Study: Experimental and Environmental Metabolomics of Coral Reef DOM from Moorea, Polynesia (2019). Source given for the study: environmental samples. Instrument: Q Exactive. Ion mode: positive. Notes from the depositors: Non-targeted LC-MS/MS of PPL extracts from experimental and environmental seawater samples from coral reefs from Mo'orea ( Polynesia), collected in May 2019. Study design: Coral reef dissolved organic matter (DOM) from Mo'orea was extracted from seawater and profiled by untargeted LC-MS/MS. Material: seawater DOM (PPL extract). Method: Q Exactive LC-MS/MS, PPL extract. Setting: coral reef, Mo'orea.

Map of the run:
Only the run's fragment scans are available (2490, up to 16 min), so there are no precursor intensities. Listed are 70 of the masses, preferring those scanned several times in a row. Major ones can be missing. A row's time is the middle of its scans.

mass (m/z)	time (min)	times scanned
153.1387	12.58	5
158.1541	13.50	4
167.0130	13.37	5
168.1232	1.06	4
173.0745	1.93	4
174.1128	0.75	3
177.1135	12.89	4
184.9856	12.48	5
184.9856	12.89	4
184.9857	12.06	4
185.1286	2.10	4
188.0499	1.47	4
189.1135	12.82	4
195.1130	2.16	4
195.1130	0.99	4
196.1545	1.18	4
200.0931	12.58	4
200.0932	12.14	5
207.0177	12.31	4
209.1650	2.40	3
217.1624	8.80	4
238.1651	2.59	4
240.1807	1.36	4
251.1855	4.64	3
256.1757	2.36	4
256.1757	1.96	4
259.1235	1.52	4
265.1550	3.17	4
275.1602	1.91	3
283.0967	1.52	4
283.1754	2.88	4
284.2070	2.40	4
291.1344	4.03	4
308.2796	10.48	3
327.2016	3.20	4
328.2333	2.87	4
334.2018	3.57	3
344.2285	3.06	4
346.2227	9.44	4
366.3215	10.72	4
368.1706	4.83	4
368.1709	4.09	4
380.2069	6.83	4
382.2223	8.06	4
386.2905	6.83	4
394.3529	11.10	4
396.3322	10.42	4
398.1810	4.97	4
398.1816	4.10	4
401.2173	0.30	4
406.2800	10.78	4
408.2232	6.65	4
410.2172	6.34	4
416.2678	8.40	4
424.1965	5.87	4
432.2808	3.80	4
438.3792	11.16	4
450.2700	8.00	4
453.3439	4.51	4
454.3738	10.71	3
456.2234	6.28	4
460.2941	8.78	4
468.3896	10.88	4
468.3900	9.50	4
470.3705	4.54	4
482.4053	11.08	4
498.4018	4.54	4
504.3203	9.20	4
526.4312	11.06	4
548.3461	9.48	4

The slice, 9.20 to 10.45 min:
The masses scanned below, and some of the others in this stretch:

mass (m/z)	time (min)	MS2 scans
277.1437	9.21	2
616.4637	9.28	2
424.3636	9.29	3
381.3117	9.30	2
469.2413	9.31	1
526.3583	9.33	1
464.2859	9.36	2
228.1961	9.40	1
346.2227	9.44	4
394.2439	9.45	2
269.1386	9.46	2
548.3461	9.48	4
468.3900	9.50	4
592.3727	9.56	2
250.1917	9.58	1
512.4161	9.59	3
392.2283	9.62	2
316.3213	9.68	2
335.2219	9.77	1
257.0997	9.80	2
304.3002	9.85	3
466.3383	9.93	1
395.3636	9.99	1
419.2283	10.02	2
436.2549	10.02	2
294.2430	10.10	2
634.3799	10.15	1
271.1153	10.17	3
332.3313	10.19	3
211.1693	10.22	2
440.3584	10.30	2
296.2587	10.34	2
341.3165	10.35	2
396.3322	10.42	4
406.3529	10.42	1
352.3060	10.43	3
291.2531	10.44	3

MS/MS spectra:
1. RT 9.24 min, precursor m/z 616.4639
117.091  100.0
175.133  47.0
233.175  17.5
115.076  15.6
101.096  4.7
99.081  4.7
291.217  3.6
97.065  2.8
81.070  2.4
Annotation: PPG (10), CC(O)COC(C)COC(C)COC(C)COC(C)COC(C)COC(C)COC(C)COC(C)COC(C)CO or a close isomer (C30H62O11, [M+NH4]+). Likely class: Organooxygen compounds.
Ranked candidates for C30H62O11 [M+NH4]+:
- PPG (10), CC(O)COC(C)COC(C)COC(C)COC(C)COC(C)COC(C)COC(C)COC(C)COC(C)CO 48%
- CC(O)COC(C)COC(C)COC(C)COC(C)COCC(C)OCC(C)OCC(C)OCC(C)OCC(C)O 10%
- none of these 42%
Fragment ions:
- 99.081 C6H11O+
- 101.096 C6H13O+
- 115.076 C6H11O2+
- 117.091 C6H13O2+
- 175.133 C9H19O3+
- 233.175 C12H25O4+

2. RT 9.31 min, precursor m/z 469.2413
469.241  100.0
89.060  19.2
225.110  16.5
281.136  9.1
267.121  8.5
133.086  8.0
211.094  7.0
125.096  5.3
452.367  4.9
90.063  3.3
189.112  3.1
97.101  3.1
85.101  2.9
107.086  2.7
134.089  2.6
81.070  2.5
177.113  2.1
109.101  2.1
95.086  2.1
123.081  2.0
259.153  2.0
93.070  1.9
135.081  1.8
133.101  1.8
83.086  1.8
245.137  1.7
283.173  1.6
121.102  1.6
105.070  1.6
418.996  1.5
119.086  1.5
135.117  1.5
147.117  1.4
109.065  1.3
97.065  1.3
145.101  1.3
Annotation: Tentative composition C22H38NaO9+.
Fragment ions:
- 81.070 C6H9+
- 83.086 C6H11+
- 85.101 C6H13+
- 89.060 C4H9O2+
- 93.070 C7H9+
- 95.086 C7H11+
- 97.065 C6H9O+
- 97.101 C7H13+
- 105.070 C8H9+
- 107.086 C8H11+
- 109.065 C7H9O+
- 109.101 C8H13+
- 119.086 C9H11+
- 121.102 C9H13+
- 123.081 C8H11O+
- 125.096 C8H13O+
- 133.086 C6H13O3+
- 133.101 C10H13+
- 135.081 C9H11O+
- 135.117 C10H15+
- 145.101 C11H13+
- 147.117 C11H15+
- 177.113 C8H17O4+
- 189.112 C9H17O4+
- 211.094 C9H16NaO4+
- 225.110 C10H18NaO4+
- 245.137 C10H22NaO5+
- 259.153 C11H24NaO5+
- 267.121 C12H20NaO5+
- 281.136 C13H22NaO5+
- 469.241 precursor

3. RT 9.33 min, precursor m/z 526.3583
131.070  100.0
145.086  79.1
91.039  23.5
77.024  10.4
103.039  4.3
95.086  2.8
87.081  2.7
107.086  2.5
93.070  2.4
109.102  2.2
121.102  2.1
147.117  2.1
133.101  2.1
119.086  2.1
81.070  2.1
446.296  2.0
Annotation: Candidate ion formulas, none certain: C25H52NO10+ 0.56. The first would be C25H48O10 as [M+NH4]+. If C25H52NO10+: peaks explained: 145.086 C7H13O3+, 131.070 C6H11O3+, 103.039 C4H7O3+, 91.039 C3H7O3+, 77.024 C2H5O3+.

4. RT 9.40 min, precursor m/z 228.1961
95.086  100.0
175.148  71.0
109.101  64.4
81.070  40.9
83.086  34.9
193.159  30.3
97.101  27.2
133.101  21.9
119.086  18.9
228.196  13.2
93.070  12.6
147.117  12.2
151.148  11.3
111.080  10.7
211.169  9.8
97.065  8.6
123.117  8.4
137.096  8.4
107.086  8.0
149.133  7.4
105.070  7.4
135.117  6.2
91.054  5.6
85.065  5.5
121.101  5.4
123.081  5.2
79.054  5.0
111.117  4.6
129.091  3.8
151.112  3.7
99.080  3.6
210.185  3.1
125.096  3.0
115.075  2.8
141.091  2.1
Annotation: The ion is C13H26NO2+.
Fragment ions:
- 79.054 C6H7+
- 81.070 C6H9+
- 83.086 C6H11+
- 85.065 C5H9O+
- 91.054 C7H7+
- 93.070 C7H9+
- 95.086 C7H11+
- 97.065 C6H9O+
- 97.101 C7H13+
- 105.070 C8H9+
- 107.086 C8H11+
- 109.101 C8H13+
- 111.080 C7H11O+
- 111.117 C8H15+
- 119.086 C9H11+
- 121.101 C9H13+
- 123.081 C8H11O+
- 123.117 C9H15+
- 133.101 C10H13+
- 135.117 C10H15+
- 147.117 C11H15+
- 149.133 C11H17+
- 151.148 C11H19+ loss of C2H7NO2
- 175.148 C13H19+ loss of 2 H2O + NH3
- 193.159 C13H21O+ loss of H2O + NH3
- 211.169 C13H23O2+ loss of NH3
- 228.196 precursor

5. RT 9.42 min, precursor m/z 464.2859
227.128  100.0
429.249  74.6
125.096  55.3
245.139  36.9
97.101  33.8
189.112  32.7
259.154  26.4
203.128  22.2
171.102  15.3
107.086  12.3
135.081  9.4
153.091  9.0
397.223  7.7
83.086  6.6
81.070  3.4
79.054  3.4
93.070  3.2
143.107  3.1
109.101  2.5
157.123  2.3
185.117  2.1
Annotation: Ion C22H42NO9+, likely [M+NH4]+ of C22H38O9; structure open.
Ranked candidates for C22H38O9 [M+NH4]+:
- COC(=O)CCCCCCCC(=O)OCC(O)COC(=O)CCCCCCCC(=O)O (in silico) 5%
- COC(=O)CCCCCCCC(=O)OC(CO)COC(=O)CCCCCCCC(=O)O (in silico) 4%
- COC(=O)CCCCCCCC(=O)OCC(CO)OC(=O)CCCCCCCC(=O)O (in silico) 4%
- none of these 87%
Fragment ions:
- 83.086 C6H11+
- 97.101 C7H13+
- 107.086 C8H11+
- 125.096 C8H13O+
- 135.081 C9H11O+
- 153.091 C9H13O2+
- 171.102 C9H15O3+
- 189.112 C9H17O4+
- 203.128 C10H19O4+
- 227.128 C12H19O4+
- 245.139 C12H21O5+
- 259.154 C13H23O5+
- 397.223 C21H33O7+
- 429.249 C22H37O8+ loss of H2O + NH3

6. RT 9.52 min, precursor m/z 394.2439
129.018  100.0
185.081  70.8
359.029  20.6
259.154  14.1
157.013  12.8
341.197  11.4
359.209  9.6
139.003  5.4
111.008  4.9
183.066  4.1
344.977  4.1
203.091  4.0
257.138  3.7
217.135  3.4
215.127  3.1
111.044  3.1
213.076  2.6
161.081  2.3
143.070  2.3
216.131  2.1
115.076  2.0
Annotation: Ion C18H36NO8+, likely [M+NH4]+ of C18H32O8; structure open.
Fragment ions:
- 111.008 C5H3O3+
- 129.018 C5H5O4+
- 157.013 C6H5O5+
- 183.066 C9H11O4+
- 185.081 C9H13O4+
- 259.154 C13H23O5+
- 341.197 C18H29O6+ loss of 2 H2O + NH3

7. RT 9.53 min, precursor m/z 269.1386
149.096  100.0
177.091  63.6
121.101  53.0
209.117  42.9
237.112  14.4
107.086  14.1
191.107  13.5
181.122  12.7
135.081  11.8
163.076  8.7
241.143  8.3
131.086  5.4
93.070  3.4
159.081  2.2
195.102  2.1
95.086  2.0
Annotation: The ion is C14H21O5+.
Fragment ions:
- 107.086 C8H11+
- 121.101 C9H13+
- 131.086 C10H11+
- 135.081 C9H11O+
- 149.096 C10H13O+
- 163.076 C10H11O2+
- 177.091 C11H13O2+ loss of C3H8O3
- 181.122 C11H17O2+ loss of C3H4O3
- 191.107 C12H15O2+ loss of C2H6O3
- 209.117 C12H17O3+ loss of C2H4O2
- 237.112 C13H17O4+ loss of CH4O
- 241.143 C13H21O4+ loss of CO

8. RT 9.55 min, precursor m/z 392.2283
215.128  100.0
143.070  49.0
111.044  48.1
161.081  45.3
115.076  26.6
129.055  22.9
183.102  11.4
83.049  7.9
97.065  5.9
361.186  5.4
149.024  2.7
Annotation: Ion C18H34NO8+, likely [M+NH4]+ of C18H30O8; structure open.
Ranked candidates for C18H30O8 [M+NH4]+:
- COC(=O)CCCCC(=O)OCCCCOC(=O)CCCCC(=O)OC 27%
- none of these 73%
Fragment ions:
- 83.049 C5H7O+
- 97.065 C6H9O+
- 111.044 C6H7O2+
- 115.076 C6H11O2+
- 129.055 C6H9O3+
- 143.070 C7H11O3+
- 161.081 C7H13O4+
- 183.102 C10H15O3+
- 215.128 C11H19O4+
- 361.186 C17H29O8+ loss of CH5N

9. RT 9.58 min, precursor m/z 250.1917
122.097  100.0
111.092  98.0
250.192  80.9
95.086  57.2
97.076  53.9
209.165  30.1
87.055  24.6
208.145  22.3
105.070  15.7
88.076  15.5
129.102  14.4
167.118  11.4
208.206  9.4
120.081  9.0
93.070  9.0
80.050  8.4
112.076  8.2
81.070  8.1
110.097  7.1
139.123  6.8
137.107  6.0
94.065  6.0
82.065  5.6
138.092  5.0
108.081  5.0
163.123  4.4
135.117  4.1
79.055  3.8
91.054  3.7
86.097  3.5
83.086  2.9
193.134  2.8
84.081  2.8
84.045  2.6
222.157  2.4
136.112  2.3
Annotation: Mass differences fit C3H6 to 208.145. Candidate ion formulas, none certain: C14H24N3O+ 0.70. The first would be C14H23N3O as [M+H]+. If C14H24N3O+: assigned ions: 209.165 C12H21N2O+, 208.145 C11H18N3O+, 167.118 C9H15N2O+, 163.123 C10H15N2+, 139.123 C8H15N2+, 138.092 C8H12NO+, 137.107 C8H13N2+, 135.117 C10H15+, 129.102 C6H13N2O+, 122.097 C8H12N+, 120.081 C8H10N+, 112.076 C6H10NO+, 111.092 C6H11N2+, 110.097 C7H12N+, 108.081 C7H10N+, 105.070 C8H9+, 97.076 C5H9N2+, 95.086 C7H11+, 94.065 C6H8N+, 93.070 C7H9+, 88.076 C4H10NO+, 87.055 C3H7N2O+, 82.065 C5H8N+, 81.070 C6H9+, 80.050 C5H6N+.

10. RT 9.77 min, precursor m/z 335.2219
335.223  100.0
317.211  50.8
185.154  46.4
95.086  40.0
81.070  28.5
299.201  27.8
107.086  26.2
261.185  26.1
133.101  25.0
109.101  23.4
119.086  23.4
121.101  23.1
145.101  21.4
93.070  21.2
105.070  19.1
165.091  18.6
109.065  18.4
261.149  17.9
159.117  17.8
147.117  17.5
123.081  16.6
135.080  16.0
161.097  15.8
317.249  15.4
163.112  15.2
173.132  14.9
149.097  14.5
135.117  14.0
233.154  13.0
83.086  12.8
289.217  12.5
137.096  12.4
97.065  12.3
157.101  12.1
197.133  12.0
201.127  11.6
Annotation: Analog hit: 6-Oxocativic acid | CC1=CC(=O)C2C(C)(C)CCCC2(C)C1CCC(C)CC(=O)O | [M+H]+ | delta +13.9793 | +O -H2. Likely C20H30O4, observed as [M+H]+. The link is tentative.
Fragment ions:
- 81.070 C6H9+
- 83.086 C6H11+
- 93.070 C7H9+
- 95.086 C7H11+
- 97.065 C6H9O+
- 105.070 C8H9+
- 107.086 C8H11+
- 109.065 C7H9O+
- 109.101 C8H13+
- 119.086 C9H11+
- 121.101 C9H13+
- 123.081 C8H11O+
- 133.101 C10H13+
- 135.080 C9H11O+
- 135.117 C10H15+
- 137.096 C9H13O+
- 145.101 C11H13+
- 147.117 C11H15+
- 149.097 C10H13O+
- 159.117 C12H15+
- 161.097 C11H13O+
- 163.112 C11H15O+
- 165.091 C10H13O2+
- 173.132 C13H17+
- 201.127 C14H17O+
- 261.149 C16H21O3+ loss of C4H10O
- 289.217 C19H29O2+ loss of CH2O2
- 299.201 C20H27O2+ loss of 2 H2O
- 317.211 C20H29O3+ loss of H2O
- 335.223 precursor

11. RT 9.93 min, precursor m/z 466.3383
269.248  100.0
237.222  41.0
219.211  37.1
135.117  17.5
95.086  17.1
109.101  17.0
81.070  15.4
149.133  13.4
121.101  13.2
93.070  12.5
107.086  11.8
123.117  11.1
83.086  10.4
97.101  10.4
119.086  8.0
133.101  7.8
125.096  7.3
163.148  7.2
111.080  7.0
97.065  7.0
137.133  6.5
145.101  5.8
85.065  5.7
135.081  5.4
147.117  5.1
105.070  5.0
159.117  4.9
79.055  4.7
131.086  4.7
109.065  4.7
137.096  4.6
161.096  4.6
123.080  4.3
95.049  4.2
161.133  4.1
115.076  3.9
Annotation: Ion C23H48NO8+, likely [M+NH4]+ of C23H44O8; structure open.
Fragment ions:
- 79.055 C6H7+
- 81.070 C6H9+
- 83.086 C6H11+
- 85.065 C5H9O+
- 93.070 C7H9+
- 95.049 C6H7O+
- 95.086 C7H11+
- 97.065 C6H9O+
- 97.101 C7H13+
- 105.070 C8H9+
- 107.086 C8H11+
- 109.065 C7H9O+
- 109.101 C8H13+
- 111.080 C7H11O+
- 119.086 C9H11+
- 121.101 C9H13+
- 123.080 C8H11O+
- 123.117 C9H15+
- 125.096 C8H13O+
- 131.086 C10H11+
- 133.101 C10H13+
- 135.081 C9H11O+
- 135.117 C10H15+
- 137.096 C9H13O+
- 137.133 C10H17+
- 145.101 C11H13+
- 147.117 C11H15+
- 149.133 C11H17+
- 159.117 C12H15+
- 161.096 C11H13O+
- 161.133 C12H17+
- 163.148 C12H19+
- 219.211 C16H27+
- 237.222 C16H29O+
- 269.248 C17H33O2+

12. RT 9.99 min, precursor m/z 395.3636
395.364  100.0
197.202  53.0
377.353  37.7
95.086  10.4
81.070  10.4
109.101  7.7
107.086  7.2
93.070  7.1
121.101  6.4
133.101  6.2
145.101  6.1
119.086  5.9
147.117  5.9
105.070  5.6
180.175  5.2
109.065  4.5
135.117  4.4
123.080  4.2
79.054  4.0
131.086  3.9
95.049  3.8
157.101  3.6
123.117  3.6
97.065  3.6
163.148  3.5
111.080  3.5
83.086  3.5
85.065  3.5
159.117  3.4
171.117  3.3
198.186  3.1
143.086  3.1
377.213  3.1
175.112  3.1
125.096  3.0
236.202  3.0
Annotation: Tentative composition C24H47N2O2+.
Fragment ions:
- 79.054 C6H7+
- 81.070 C6H9+
- 83.086 C6H11+
- 85.065 C5H9O+
- 93.070 C7H9+
- 95.049 C6H7O+
- 95.086 C7H11+
- 97.065 C6H9O+
- 105.070 C8H9+
- 107.086 C8H11+
- 109.065 C7H9O+
- 109.101 C8H13+
- 111.080 C7H11O+
- 119.086 C9H11+
- 121.101 C9H13+
- 123.080 C8H11O+
- 123.117 C9H15+
- 125.096 C8H13O+
- 131.086 C10H11+
- 133.101 C10H13+
- 135.117 C10H15+
- 143.086 C11H11+
- 145.101 C11H13+
- 147.117 C11H15+
- 157.101 C12H13+
- 159.117 C12H15+
- 163.148 C12H19+
- 171.117 C13H15+
- 175.112 C12H15O+
- 180.175 C12H22N+
- 197.202 C12H25N2+
- 198.186 C12H24NO+
- 236.202 C15H26NO+
- 377.353 C24H45N2O+ loss of H2O
- 395.364 precursor

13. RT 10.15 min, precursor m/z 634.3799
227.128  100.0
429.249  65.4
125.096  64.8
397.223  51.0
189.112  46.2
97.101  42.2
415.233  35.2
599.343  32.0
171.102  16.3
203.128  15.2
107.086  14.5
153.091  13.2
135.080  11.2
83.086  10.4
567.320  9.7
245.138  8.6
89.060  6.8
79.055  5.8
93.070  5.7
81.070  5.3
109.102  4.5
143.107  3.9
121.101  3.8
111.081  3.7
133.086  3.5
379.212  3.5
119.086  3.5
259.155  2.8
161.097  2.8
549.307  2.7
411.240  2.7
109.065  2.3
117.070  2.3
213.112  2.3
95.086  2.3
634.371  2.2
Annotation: Ion C31H56NO12+, likely [M+NH4]+ of C31H52O12; structure open.
Fragment ions:
- 79.055 C6H7+
- 81.070 C6H9+
- 83.086 C6H11+
- 89.060 C4H9O2+
- 93.070 C7H9+
- 97.101 C7H13+
- 107.086 C8H11+
- 109.102 C8H13+
- 125.096 C8H13O+
- 135.080 C9H11O+
- 153.091 C9H13O2+
- 171.102 C9H15O3+
- 189.112 C9H17O4+
- 203.128 C10H19O4+
- 227.128 C12H19O4+
- 245.138 C12H21O5+
- 397.223 C21H33O7+
- 415.233 C21H35O8+
- 429.249 C22H37O8+
- 599.343 C31H51O11+ loss of H2O + NH3

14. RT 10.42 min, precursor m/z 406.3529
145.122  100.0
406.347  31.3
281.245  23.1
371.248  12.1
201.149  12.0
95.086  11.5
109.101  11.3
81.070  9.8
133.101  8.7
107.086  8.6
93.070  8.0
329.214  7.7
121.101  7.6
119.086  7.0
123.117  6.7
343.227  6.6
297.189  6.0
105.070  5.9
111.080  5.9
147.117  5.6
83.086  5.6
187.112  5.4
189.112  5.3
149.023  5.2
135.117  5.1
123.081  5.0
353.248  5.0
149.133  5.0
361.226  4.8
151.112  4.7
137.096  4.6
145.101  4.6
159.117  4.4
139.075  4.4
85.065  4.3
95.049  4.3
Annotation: The ion is C22H48NO5+. This ion alone may not settle the call.
Fragment ions:
- 81.070 C6H9+
- 83.086 C6H11+
- 85.065 C5H9O+
- 93.070 C7H9+
- 95.049 C6H7O+
- 95.086 C7H11+
- 105.070 C8H9+
- 107.086 C8H11+
- 109.101 C8H13+
- 111.080 C7H11O+
- 119.086 C9H11+
- 121.101 C9H13+
- 123.081 C8H11O+
- 123.117 C9H15+
- 133.101 C10H13+
- 135.117 C10H15+
- 137.096 C9H13O+
- 139.075 C8H11O2+
- 145.101 C11H13+
- 145.122 C8H17O2+
- 147.117 C11H15+
- 149.133 C11H17+
- 151.112 C10H15O+
- 159.117 C12H15+
- 189.112 C9H17O4+
- 201.149 C11H21O3+

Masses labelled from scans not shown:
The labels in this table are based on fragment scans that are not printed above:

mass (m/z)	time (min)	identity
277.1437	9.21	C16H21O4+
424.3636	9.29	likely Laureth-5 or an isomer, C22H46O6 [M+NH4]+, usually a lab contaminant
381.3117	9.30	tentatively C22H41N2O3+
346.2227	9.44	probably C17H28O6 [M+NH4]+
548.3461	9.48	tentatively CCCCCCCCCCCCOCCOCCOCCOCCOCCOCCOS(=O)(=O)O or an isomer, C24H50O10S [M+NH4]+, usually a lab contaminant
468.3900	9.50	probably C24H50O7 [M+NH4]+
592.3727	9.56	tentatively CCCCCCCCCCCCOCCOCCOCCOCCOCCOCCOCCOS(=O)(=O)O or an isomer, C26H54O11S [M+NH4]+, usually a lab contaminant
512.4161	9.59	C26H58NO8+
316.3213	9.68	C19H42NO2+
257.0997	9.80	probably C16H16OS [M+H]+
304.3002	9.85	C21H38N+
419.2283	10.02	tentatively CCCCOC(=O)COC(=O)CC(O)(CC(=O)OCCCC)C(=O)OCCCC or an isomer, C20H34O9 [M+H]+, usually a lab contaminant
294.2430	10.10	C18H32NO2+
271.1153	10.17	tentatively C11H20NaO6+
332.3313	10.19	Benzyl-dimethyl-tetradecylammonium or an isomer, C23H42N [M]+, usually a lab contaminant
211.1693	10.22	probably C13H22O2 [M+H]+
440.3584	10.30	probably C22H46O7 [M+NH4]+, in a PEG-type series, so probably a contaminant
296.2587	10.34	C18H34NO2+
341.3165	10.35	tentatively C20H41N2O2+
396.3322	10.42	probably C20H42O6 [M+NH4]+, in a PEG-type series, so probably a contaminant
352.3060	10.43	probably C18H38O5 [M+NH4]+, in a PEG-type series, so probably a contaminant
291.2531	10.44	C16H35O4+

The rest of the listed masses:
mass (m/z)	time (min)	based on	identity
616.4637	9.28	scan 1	PPG (10) or an isomer, C30H62O11 [M+NH4]+, usually a lab contaminant
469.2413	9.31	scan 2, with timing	probably [M+Na]+ of the molecule that gives 464.2859 (C22H38O9)
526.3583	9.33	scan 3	no label
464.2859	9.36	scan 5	probably C22H38O9 [M+NH4]+
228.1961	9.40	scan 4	C13H26NO2+
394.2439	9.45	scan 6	probably C18H32O8 [M+NH4]+
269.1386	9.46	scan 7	C14H21O5+
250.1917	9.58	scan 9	no label
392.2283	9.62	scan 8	probably C18H30O8 [M+NH4]+
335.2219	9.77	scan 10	probably C20H30O4 [M+H]+
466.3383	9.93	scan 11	probably C23H44O8 [M+NH4]+
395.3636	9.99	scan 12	tentatively C24H47N2O2+
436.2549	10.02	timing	probably [M+NH4]+ of the molecule that gives 419.2283 (C20H34O9), usually a lab contaminant
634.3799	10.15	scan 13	probably C31H52O12 [M+NH4]+
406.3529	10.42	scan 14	probably C22H48NO5+

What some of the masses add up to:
- At 9.36 min, 2 masses probably come from one molecule, C22H38O9: 464.2859 [M+NH4]+ and 469.2413 [M+Na]+.
- At 10.02 min, 2 masses probably come from one molecule, tentatively CCCCOC(=O)COC(=O)CC(O)(CC(=O)OCCCC)C(=O)OCCCC or an isomer (C20H34O9), usually a lab contaminant: 419.2283 [M+H]+ and 436.2549 [M+NH4]+.